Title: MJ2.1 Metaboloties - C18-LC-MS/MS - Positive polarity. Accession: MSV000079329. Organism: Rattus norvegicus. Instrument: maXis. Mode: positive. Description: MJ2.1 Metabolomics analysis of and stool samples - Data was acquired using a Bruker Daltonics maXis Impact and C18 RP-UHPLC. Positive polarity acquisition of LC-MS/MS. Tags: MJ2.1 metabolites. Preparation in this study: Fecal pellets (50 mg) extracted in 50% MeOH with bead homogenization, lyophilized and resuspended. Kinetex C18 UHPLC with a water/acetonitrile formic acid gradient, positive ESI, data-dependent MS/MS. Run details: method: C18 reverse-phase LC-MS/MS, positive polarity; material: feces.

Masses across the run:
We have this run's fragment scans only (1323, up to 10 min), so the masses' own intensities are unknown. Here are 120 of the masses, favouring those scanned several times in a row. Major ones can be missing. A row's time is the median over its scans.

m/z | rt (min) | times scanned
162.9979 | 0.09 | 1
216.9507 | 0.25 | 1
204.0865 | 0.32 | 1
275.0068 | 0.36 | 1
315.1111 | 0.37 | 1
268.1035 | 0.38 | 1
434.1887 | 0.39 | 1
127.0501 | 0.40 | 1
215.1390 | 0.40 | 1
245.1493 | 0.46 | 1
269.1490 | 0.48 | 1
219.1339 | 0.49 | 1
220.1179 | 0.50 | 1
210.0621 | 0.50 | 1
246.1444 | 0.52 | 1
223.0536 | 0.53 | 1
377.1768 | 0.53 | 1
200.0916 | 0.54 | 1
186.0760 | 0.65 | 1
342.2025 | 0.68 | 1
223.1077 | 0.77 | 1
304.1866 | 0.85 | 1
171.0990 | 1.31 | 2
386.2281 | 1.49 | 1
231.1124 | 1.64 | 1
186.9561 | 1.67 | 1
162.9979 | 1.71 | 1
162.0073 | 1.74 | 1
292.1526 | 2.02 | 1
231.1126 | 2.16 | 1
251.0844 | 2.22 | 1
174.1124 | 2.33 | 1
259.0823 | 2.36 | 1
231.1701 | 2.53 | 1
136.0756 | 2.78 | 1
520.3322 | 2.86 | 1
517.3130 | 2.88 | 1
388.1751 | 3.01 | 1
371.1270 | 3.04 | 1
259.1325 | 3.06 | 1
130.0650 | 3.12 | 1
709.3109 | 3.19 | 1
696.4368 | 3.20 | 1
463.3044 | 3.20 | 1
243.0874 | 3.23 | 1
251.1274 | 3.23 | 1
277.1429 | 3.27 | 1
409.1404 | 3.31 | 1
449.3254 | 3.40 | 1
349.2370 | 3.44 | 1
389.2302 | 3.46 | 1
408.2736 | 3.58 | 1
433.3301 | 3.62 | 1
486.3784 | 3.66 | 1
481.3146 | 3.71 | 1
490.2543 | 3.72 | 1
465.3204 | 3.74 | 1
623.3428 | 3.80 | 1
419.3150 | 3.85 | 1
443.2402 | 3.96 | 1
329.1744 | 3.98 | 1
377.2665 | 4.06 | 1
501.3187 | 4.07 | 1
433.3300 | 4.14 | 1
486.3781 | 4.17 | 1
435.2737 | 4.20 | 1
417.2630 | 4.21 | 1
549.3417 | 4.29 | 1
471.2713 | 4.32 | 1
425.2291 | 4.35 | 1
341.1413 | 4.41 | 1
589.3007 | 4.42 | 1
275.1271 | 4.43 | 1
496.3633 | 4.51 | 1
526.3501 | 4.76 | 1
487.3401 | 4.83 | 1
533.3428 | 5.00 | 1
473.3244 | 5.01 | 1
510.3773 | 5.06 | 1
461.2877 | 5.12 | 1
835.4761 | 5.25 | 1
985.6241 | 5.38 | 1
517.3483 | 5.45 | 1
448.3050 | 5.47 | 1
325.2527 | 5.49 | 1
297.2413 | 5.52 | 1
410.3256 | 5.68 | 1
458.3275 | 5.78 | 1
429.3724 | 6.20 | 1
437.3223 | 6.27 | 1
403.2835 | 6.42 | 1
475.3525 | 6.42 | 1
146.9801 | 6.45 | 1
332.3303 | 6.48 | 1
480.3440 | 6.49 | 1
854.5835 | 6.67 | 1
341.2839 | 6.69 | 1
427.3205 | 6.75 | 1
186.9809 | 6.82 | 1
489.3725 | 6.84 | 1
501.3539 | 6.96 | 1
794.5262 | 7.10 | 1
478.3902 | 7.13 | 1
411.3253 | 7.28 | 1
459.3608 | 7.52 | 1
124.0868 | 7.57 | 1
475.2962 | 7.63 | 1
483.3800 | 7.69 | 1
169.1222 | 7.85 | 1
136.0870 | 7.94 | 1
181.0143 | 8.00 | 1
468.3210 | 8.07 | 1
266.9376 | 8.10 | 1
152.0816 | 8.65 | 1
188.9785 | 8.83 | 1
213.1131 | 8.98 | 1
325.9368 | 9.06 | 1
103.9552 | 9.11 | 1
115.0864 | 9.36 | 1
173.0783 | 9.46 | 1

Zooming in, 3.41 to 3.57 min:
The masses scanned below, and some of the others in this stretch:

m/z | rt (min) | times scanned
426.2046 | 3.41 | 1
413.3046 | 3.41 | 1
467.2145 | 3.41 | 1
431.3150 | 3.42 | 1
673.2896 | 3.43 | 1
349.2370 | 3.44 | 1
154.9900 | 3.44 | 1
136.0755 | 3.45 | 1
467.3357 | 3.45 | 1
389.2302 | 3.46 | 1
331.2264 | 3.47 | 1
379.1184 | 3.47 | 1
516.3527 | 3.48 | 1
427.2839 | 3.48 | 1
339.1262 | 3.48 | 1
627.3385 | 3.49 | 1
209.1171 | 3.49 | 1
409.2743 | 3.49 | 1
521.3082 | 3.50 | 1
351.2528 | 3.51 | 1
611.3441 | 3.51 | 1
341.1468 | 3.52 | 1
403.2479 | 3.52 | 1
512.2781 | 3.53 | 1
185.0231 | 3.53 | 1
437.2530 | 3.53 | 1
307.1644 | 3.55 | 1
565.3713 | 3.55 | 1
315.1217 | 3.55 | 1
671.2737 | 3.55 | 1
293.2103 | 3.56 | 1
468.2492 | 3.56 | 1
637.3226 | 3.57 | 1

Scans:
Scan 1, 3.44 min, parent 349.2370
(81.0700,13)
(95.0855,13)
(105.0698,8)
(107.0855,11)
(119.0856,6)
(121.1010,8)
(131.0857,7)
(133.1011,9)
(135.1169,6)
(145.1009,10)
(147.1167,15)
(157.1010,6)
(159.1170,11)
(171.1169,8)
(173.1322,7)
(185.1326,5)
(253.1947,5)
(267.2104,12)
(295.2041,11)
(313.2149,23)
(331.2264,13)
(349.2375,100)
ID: [M+H]+ of C21H32O4; best candidate, uncertain: Alfadolone, CC12CC(=O)C3C(CCC4CC(O)CCC43C)C1CCC2C(=O)CO.
Peaks:
349.2375 C21H33O4+ precursor
331.2264 C21H31O3+
313.2149 C21H29O2+
267.2104 C20H27+
253.1947 C19H25+
185.1326 C14H17+
173.1322 C13H17+
171.1169 C13H15+
159.1170 C12H15+
157.1010 C12H13+
147.1167 C11H15+
145.1009 C11H13+
135.1169 C10H15+
133.1011 C10H13+
131.0857 C10H11+
121.1010 C9H13+
119.0856 C9H11+
107.0855 C8H11+
105.0698 C8H9+
95.0855 C7H11+
81.0700 C6H9+
Structure candidates for C21H32O4 [M+H]+, most likely first:
Alfadolone, CC12CC(=O)C3C(CCC4CC(O)CCC43C)C1CCC2C(=O)CO: 53%
CC(=O)C1(O)CCC2C3CCC4CC(O)CCC4(C)C3C(=O)CC21C: 8%
other: 39%

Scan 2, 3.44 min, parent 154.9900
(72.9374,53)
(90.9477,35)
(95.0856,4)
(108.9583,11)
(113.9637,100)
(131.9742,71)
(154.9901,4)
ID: Likely inorganic or metal-containing ion.

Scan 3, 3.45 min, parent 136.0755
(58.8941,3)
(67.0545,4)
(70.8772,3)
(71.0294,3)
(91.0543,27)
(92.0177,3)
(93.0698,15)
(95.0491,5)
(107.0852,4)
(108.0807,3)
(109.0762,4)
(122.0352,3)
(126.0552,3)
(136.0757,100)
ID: Composition C8H10NO+; not identified further.
Peaks:
136.0757 C8H10NO+ precursor
108.0807 C7H10N+
95.0491 C6H7O+
93.0698 C7H9+
91.0543 C7H7+
67.0545 C5H7+

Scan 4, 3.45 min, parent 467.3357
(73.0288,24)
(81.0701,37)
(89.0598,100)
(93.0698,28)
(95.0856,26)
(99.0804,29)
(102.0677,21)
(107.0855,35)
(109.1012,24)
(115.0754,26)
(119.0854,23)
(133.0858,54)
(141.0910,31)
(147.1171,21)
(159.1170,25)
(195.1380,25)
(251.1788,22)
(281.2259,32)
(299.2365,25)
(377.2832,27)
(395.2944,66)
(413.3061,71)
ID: Ion C27H47O6+, likely [M+H]+ of C27H46O6; structure open. Class: Steroids and steroid derivatives. A better scan would help confirm this.
Peaks:
413.3061 C27H41O3+
395.2944 C27H39O2+
377.2832 C27H37O+
251.1788 C19H23+
195.1380 C12H19O2+
159.1170 C12H15+
147.1171 C11H15+
141.0910 C8H13O2+
119.0854 C9H11+
115.0754 C6H11O2+
109.1012 C8H13+
107.0855 C8H11+
99.0804 C6H11O+
95.0856 C7H11+
93.0698 C7H9+
81.0701 C6H9+
73.0288 C3H5O2+

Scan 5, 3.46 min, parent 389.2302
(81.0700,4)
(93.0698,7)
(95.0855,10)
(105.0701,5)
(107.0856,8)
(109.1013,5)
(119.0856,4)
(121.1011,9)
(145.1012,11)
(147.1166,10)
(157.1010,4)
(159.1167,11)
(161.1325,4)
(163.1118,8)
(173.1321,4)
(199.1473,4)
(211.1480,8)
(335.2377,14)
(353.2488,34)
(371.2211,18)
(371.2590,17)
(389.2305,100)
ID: Best ion formula, uncertain: C21H34NaO5+. A better scan would help confirm this.
Peaks:
389.2305 C21H34NaO5+ precursor
211.1480 C16H19+
199.1473 C15H19+
173.1321 C13H17+
163.1118 C11H15O+
161.1325 C12H17+
159.1167 C12H15+
157.1010 C12H13+
147.1166 C11H15+
145.1012 C11H13+
121.1011 C9H13+
119.0856 C9H11+
109.1013 C8H13+
107.0856 C8H11+
105.0701 C8H9+
95.0855 C7H11+
93.0698 C7H9+
81.0700 C6H9+

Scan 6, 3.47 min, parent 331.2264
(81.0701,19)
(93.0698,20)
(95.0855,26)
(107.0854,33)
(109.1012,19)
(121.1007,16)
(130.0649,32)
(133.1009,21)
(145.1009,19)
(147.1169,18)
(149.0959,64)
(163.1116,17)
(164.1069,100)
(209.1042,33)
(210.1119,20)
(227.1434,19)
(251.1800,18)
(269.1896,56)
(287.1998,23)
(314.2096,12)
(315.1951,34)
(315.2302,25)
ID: Comes out with scan 1, and together they fit one molecule, C21H32O4, as [M+H]+ there and [M+H-H2O]+ here. That would make the ion C21H31O3+.
Peaks:
315.1951 C20H27O3+
287.1998 C19H27O2+
269.1896 C19H25O+
251.1800 C19H23+
227.1434 C16H19O+
163.1116 C11H15O+
149.0959 C10H13O+
147.1169 C11H15+
145.1009 C11H13+
133.1009 C10H13+
121.1007 C9H13+
109.1012 C8H13+
107.0854 C8H11+
95.0855 C7H11+
93.0698 C7H9+
81.0701 C6H9+
Structure candidates for C21H30O3 [M+H]+, most likely first:
Furospongin 1, CC(=CCCc1ccoc1)CC(O)CC(C)CCCc1ccoc1: 14%
COC(=O)C1(C)CCCC2(C)C3Cc4occc4C(C)C3CCC12: 4%
C=C1CCC2C(C)(C(=O)OC)CCCC2(C)C1CCc1ccoc1: 4%
other: 78%

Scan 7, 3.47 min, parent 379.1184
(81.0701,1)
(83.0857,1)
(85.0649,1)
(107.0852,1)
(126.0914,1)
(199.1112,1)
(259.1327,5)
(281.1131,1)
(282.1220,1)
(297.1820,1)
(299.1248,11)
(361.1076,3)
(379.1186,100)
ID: Best ion formula, uncertain: C17H24NaO6S+.
Peaks:
379.1186 C17H24NaO6S+ precursor
361.1076 C17H22NaO5S+
299.1248 C16H20NaO4+
199.1112 C14H15O+
107.0852 C8H11+
85.0649 C5H9O+
83.0857 C6H11+
81.0701 C6H9+

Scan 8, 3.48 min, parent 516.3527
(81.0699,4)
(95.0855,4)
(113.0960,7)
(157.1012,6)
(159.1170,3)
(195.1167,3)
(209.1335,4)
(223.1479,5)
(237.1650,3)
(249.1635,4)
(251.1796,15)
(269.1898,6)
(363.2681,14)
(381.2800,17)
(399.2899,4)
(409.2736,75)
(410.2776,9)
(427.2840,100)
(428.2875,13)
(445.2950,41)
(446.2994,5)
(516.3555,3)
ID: Ion C27H50NO8+, likely [M+NH4]+ of C27H46O8; structure open. Class: Steroids and steroid derivatives.
Peaks:
516.3555 C27H50NO8+ precursor
445.2950 C27H41O5+
427.2840 C27H39O4+
399.2899 C26H39O3+
381.2800 C26H37O2+
269.1898 C19H25O+
251.1796 C19H23+
249.1635 C19H21+
223.1479 C17H19+
157.1012 C12H13+
113.0960 C7H13O+
95.0855 C7H11+
81.0699 C6H9+

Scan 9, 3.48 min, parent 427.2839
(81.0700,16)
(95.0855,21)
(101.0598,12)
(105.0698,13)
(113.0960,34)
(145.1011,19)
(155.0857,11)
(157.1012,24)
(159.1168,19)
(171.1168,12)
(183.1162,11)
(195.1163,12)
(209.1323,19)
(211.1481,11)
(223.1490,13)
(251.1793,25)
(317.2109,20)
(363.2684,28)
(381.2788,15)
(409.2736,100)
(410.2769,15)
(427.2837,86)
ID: Composition C27H39O4+; not identified further. Class: Steroids and steroid derivatives.
Peaks:
427.2837 C27H39O4+ precursor
409.2736 C27H37O3+
381.2788 C26H37O2+
363.2684 C26H35O+
317.2109 C20H29O3+
251.1793 C19H23+
223.1490 C17H19+
211.1481 C16H19+
209.1323 C16H17+
195.1163 C15H15+
183.1162 C14H15+
171.1168 C13H15+
159.1168 C12H15+
157.1012 C12H13+
155.0857 C12H11+
145.1011 C11H13+
113.0960 C7H13O+
105.0698 C8H9+
101.0598 C5H9O2+
95.0855 C7H11+
81.0700 C6H9+

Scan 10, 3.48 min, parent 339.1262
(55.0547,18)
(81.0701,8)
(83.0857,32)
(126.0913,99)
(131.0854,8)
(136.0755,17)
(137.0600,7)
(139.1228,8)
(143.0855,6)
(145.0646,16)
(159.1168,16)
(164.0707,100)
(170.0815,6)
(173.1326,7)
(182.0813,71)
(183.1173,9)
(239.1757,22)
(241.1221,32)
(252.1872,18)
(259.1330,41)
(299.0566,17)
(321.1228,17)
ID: Low-mass fragments fit 173.1326 C13H17+, 170.0815 C8H12NO3+, 159.1168 C12H15+, 143.0855 C11H11+, 139.1228 C8H15N2+, 137.0600 C8H9O2+, 136.0755 C8H10NO+, 131.0854 C10H11+, 126.0913 C7H12NO+, 83.0857 C6H11+, 81.0701 C6H9+, 55.0547 C4H7+. Possible markers: 136.0755 (tyrosine immonium).

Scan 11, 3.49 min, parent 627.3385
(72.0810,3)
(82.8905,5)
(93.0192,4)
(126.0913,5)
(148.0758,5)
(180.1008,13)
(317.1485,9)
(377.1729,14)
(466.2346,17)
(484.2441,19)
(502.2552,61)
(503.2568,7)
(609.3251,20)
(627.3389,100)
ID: Ion C33H47N4O8+, likely [M+H]+ of C33H46N4O8; structure open. Class: Tetrapyrroles and derivatives.
Peaks:
627.3389 C33H47N4O8+ precursor
502.2552 C26H36N3O7+
484.2441 C26H34N3O6+
466.2346 C26H32N3O5+
377.1729 C22H23N3O3+•
317.1485 C17H21N2O4+
180.1008 C8H12N4O+•
148.0758 C9H10NO+
126.0913 C7H12NO+
72.0810 C4H10N+

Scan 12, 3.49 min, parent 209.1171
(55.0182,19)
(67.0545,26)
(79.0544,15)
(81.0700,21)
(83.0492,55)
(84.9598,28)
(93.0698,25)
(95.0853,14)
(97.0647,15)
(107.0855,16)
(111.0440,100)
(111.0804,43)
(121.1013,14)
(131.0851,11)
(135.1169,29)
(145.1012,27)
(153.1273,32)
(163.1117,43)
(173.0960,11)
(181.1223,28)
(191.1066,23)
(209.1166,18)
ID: Composition C12H17O3+; not identified further.
Peaks:
209.1166 C12H17O3+ precursor
191.1066 C12H15O2+
181.1223 C11H17O2+
173.0960 C12H13O+
163.1117 C11H15O+
153.1273 C10H17O+
145.1012 C11H13+
135.1169 C10H15+
131.0851 C10H11+
121.1013 C9H13+
111.0804 C7H11O+
111.0440 C6H7O2+
107.0855 C8H11+
97.0647 C6H9O+
95.0853 C7H11+
93.0698 C7H9+
83.0492 C5H7O+
81.0700 C6H9+
79.0544 C6H7+
67.0545 C5H7+
55.0182 C3H3O+

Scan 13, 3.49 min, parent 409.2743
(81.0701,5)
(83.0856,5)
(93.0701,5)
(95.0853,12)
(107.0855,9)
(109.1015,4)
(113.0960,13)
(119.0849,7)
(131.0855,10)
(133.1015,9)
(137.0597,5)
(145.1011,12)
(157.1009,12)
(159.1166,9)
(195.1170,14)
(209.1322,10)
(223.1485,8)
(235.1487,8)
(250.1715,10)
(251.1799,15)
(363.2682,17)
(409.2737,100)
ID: The ion is best explained as C27H37O3+.
Peaks:
409.2737 C27H37O3+ precursor
363.2682 C26H35O+
251.1799 C19H23+
250.1715 C19H22+•
235.1487 C18H19+
223.1485 C17H19+
209.1322 C16H17+
195.1170 C15H15+
159.1166 C12H15+
157.1009 C12H13+
145.1011 C11H13+
137.0597 C8H9O2+
133.1015 C10H13+
131.0855 C10H11+
119.0849 C9H11+
113.0960 C7H13O+
109.1015 C8H13+
107.0855 C8H11+
95.0853 C7H11+
93.0701 C7H9+
83.0856 C6H11+
81.0701 C6H9+

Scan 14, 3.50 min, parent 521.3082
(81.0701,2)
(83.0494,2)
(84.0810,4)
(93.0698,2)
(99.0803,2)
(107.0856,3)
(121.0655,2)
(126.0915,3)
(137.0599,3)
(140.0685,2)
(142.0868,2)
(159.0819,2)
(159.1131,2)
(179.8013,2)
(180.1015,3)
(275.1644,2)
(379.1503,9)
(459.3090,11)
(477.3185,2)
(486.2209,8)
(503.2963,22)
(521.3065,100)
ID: Elutes with scan 8, and the two masses fit one molecule, C27H46O8, as [M+NH4]+ there and [M+Na]+ here. Without that clue: Formula candidates: C25H41N6O6+ 0.37. Losses from the precursor: CO2 to 477.3185. Low-mass fragments fit 159.1131 C7H15N2O2+, 142.0868 C7H12NO2+, 126.0915 C7H12NO+, 121.0655 C8H9O+, 107.0856 C8H11+, 99.0803 C6H11O+, 93.0698 C7H9+, 84.0810 C5H10N+, 83.0494 C5H7O+, 81.0701 C6H9+. Possible markers: 84.0810 (lysine or pipecolate immonium).

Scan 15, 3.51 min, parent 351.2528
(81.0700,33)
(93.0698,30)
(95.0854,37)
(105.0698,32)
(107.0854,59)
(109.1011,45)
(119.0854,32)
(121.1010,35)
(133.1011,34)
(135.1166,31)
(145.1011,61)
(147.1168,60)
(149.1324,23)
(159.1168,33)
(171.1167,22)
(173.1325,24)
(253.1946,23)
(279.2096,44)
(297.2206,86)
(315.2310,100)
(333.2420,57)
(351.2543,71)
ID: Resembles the [M+H-H2O]+ spectrum of aphidicolin (CC1(CO)C(O)CCC2(C)C1CCC1CC3CC12CCC3(O)CO, m/z 321.2424); the precursor differs by +CH2O. That gives C21H35O4+. The scaffold is a hypothesis.
Peaks:
351.2543 C21H35O4+ precursor
333.2420 C21H33O3+
315.2310 C21H31O2+
297.2206 C21H29O+
173.1325 C13H17+
171.1167 C13H15+
159.1168 C12H15+
149.1324 C11H17+
147.1168 C11H15+
145.1011 C11H13+
135.1166 C10H15+
133.1011 C10H13+
121.1010 C9H13+
119.0854 C9H11+
109.1011 C8H13+
107.0854 C8H11+
105.0698 C8H9+
95.0854 C7H11+
93.0698 C7H9+
81.0700 C6H9+

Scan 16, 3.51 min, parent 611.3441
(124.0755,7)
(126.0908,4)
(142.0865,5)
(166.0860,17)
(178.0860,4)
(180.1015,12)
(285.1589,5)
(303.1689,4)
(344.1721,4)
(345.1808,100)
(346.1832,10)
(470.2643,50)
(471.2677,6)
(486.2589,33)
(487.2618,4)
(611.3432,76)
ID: Ion C33H47N4O7+, likely [M+H]+ of C33H46N4O7; structure open.
Peaks:
611.3432 C33H47N4O7+ precursor
486.2589 C26H36N3O6+
470.2643 C26H36N3O5+
345.1808 C19H25N2O4+
303.1689 C17H23N2O3+
285.1589 C17H21N2O2+
180.1015 C10H14NO2+
178.0860 C10H12NO2+
166.0860 C9H12NO2+
142.0865 C7H12NO2+
124.0755 C7H10NO+
Structure candidates for C33H46N4O7 [M+H]+, most likely first:
CCC1C(C=C2NC(Cc3[nH]c(CC4NC(=O)C(C(C)O)=C4C)c(C)c3CCC(=O)O)=C(CCC(=O)O)C2C)NC(=O)C1C: 9%
CCC1C(CC2=NC(Cc3[nH]c(CC4NC(=O)C(CCO)=C4C)c(C)c3CCC(=O)O)C(CCC(=O)O)=C2C)NC(=O)C1C (in silico): 7%
CCC1=C(C)C(Cc2[nH]c(Cc3[nH]c(CC4NC(=O)C(C)C4CCO)c(C)c3CCC(=O)O)c(CCC(=O)O)c2C)NC1=O (in silico): 4%
other: 80%

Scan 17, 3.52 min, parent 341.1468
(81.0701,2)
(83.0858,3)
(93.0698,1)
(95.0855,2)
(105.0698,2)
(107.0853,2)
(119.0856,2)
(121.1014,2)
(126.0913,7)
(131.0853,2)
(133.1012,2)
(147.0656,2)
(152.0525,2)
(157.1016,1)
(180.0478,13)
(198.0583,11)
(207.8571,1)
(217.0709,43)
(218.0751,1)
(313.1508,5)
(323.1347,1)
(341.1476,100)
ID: Best ion formula, uncertain: C17H22N2NaO4+. A better scan would help confirm this.
Peaks:
341.1476 C17H22N2NaO4+ precursor
313.1508 C16H22N2NaO3+
217.0709 C10H12NNaO3+•
133.1012 C10H13+
131.0853 C10H11+
126.0913 C7H12NO+
121.1014 C9H13+
119.0856 C9H11+
95.0855 C7H11+
83.0858 C6H11+
81.0701 C6H9+

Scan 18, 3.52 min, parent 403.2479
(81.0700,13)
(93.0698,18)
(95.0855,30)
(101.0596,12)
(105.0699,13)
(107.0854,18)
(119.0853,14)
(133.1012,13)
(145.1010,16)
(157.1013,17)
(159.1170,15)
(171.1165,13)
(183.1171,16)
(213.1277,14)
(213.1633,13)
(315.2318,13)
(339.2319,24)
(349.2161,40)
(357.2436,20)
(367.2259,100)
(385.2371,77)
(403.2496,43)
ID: Composition C24H35O5+; not identified further. Class: Steroids and steroid derivatives.
Peaks:
403.2496 C24H35O5+ precursor
385.2371 C24H33O4+
367.2259 C24H31O3+
357.2436 C23H33O3+
349.2161 C24H29O2+
339.2319 C23H31O2+
315.2318 C21H31O2+
213.1633 C16H21+
213.1277 C15H17O+
183.1171 C14H15+
171.1165 C13H15+
159.1170 C12H15+
157.1013 C12H13+
145.1010 C11H13+
133.1012 C10H13+
119.0853 C9H11+
107.0854 C8H11+
105.0699 C8H9+
101.0596 C5H9O2+
95.0855 C7H11+
93.0698 C7H9+
81.0700 C6H9+

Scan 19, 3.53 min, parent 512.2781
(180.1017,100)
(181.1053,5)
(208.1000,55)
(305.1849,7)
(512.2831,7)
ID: Best ion formula, uncertain: C25H42N3O6S+.
Peaks:
512.2831 C25H42N3O6S+ precursor
305.1849 C17H25N2O3+
208.1000 C8H18NO3S+
180.1017 C10H14NO2+

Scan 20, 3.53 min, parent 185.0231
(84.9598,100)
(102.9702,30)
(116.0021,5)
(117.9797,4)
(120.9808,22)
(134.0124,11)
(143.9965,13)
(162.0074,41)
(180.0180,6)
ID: Likely calcium adduct ion: CaC5H9N2O3+.

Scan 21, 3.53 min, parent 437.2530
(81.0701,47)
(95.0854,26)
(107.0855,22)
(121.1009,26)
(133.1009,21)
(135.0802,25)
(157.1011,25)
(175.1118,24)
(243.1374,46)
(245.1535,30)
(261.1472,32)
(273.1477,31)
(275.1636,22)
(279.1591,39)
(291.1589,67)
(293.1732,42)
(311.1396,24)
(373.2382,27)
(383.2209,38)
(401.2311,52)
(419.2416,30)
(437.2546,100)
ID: Composition C24H37O7+; not identified further.
Peaks:
437.2546 C24H37O7+ precursor
419.2416 C24H35O6+
401.2311 C24H33O5+
383.2209 C24H31O4+
373.2382 C23H33O4+
291.1589 C17H23O4+
279.1591 C16H23O4+
275.1636 C17H23O3+
273.1477 C17H21O3+
245.1535 C16H21O2+
243.1374 C16H19O2+
175.1118 C12H15O+
157.1011 C12H13+
135.0802 C9H11O+
133.1009 C10H13+
121.1009 C9H13+
107.0855 C8H11+
95.0854 C7H11+
81.0701 C6H9+

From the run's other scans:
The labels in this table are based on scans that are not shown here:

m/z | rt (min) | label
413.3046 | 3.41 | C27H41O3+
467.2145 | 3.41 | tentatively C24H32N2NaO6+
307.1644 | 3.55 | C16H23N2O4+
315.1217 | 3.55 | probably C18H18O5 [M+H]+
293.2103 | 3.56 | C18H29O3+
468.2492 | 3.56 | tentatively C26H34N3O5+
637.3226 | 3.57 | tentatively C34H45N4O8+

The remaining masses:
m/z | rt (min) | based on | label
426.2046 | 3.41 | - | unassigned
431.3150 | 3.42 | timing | probably [M+H-2H2O]+ of the molecule that gives 467.3357 (C27H46O6)
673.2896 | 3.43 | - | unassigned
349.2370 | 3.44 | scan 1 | tentatively Alfadolone, C21H32O4 [M+H]+
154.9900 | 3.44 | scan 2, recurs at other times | probably an inorganic or metal-containing ion (perhaps background, or a peak's tail)
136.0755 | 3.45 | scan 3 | C8H10NO+
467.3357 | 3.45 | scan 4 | probably C27H46O6 [M+H]+
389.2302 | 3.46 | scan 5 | tentatively C21H34NaO5+
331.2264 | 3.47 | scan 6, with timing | probably [M+H-H2O]+ of the molecule that gives 349.2370 (tentatively Alfadolone)
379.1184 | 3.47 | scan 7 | tentatively C17H24NaO6S+
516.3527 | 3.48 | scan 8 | probably C27H46O8 [M+NH4]+
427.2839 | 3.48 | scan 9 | C27H39O4+
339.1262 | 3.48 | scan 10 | unassigned
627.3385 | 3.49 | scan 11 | probably C33H46N4O8 [M+H]+
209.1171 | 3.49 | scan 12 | C12H17O3+
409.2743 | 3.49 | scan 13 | C27H37O3+
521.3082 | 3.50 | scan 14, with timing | probably [M+Na]+ of the molecule that gives 516.3527 (C27H46O8)
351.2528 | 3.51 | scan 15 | C21H35O4+
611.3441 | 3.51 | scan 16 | probably C33H46N4O7 [M+H]+
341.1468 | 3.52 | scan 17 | tentatively C17H22N2NaO4+
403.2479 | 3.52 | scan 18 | C24H35O5+
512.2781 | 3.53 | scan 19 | tentatively C25H42N3O6S+
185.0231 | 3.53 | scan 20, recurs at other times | probably a calcium adduct ion (perhaps background, or a peak's tail)
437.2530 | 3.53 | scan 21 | C24H37O7+
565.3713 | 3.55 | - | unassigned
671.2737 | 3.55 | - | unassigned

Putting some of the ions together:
- At 3.44 min, 2 masses probably come from one molecule, tentatively Alfadolone (C21H32O4): 349.2370 [M+H]+ and 331.2264 [M+H-H2O]+.
- At 3.45 min, 2 masses probably come from one molecule, C27H46O6: 467.3357 [M+H]+ and 431.3150 [M+H-2H2O]+.
- At 3.48 min, 2 masses probably come from one molecule, C27H46O8: 516.3527 [M+NH4]+ and 521.3082 [M+Na]+.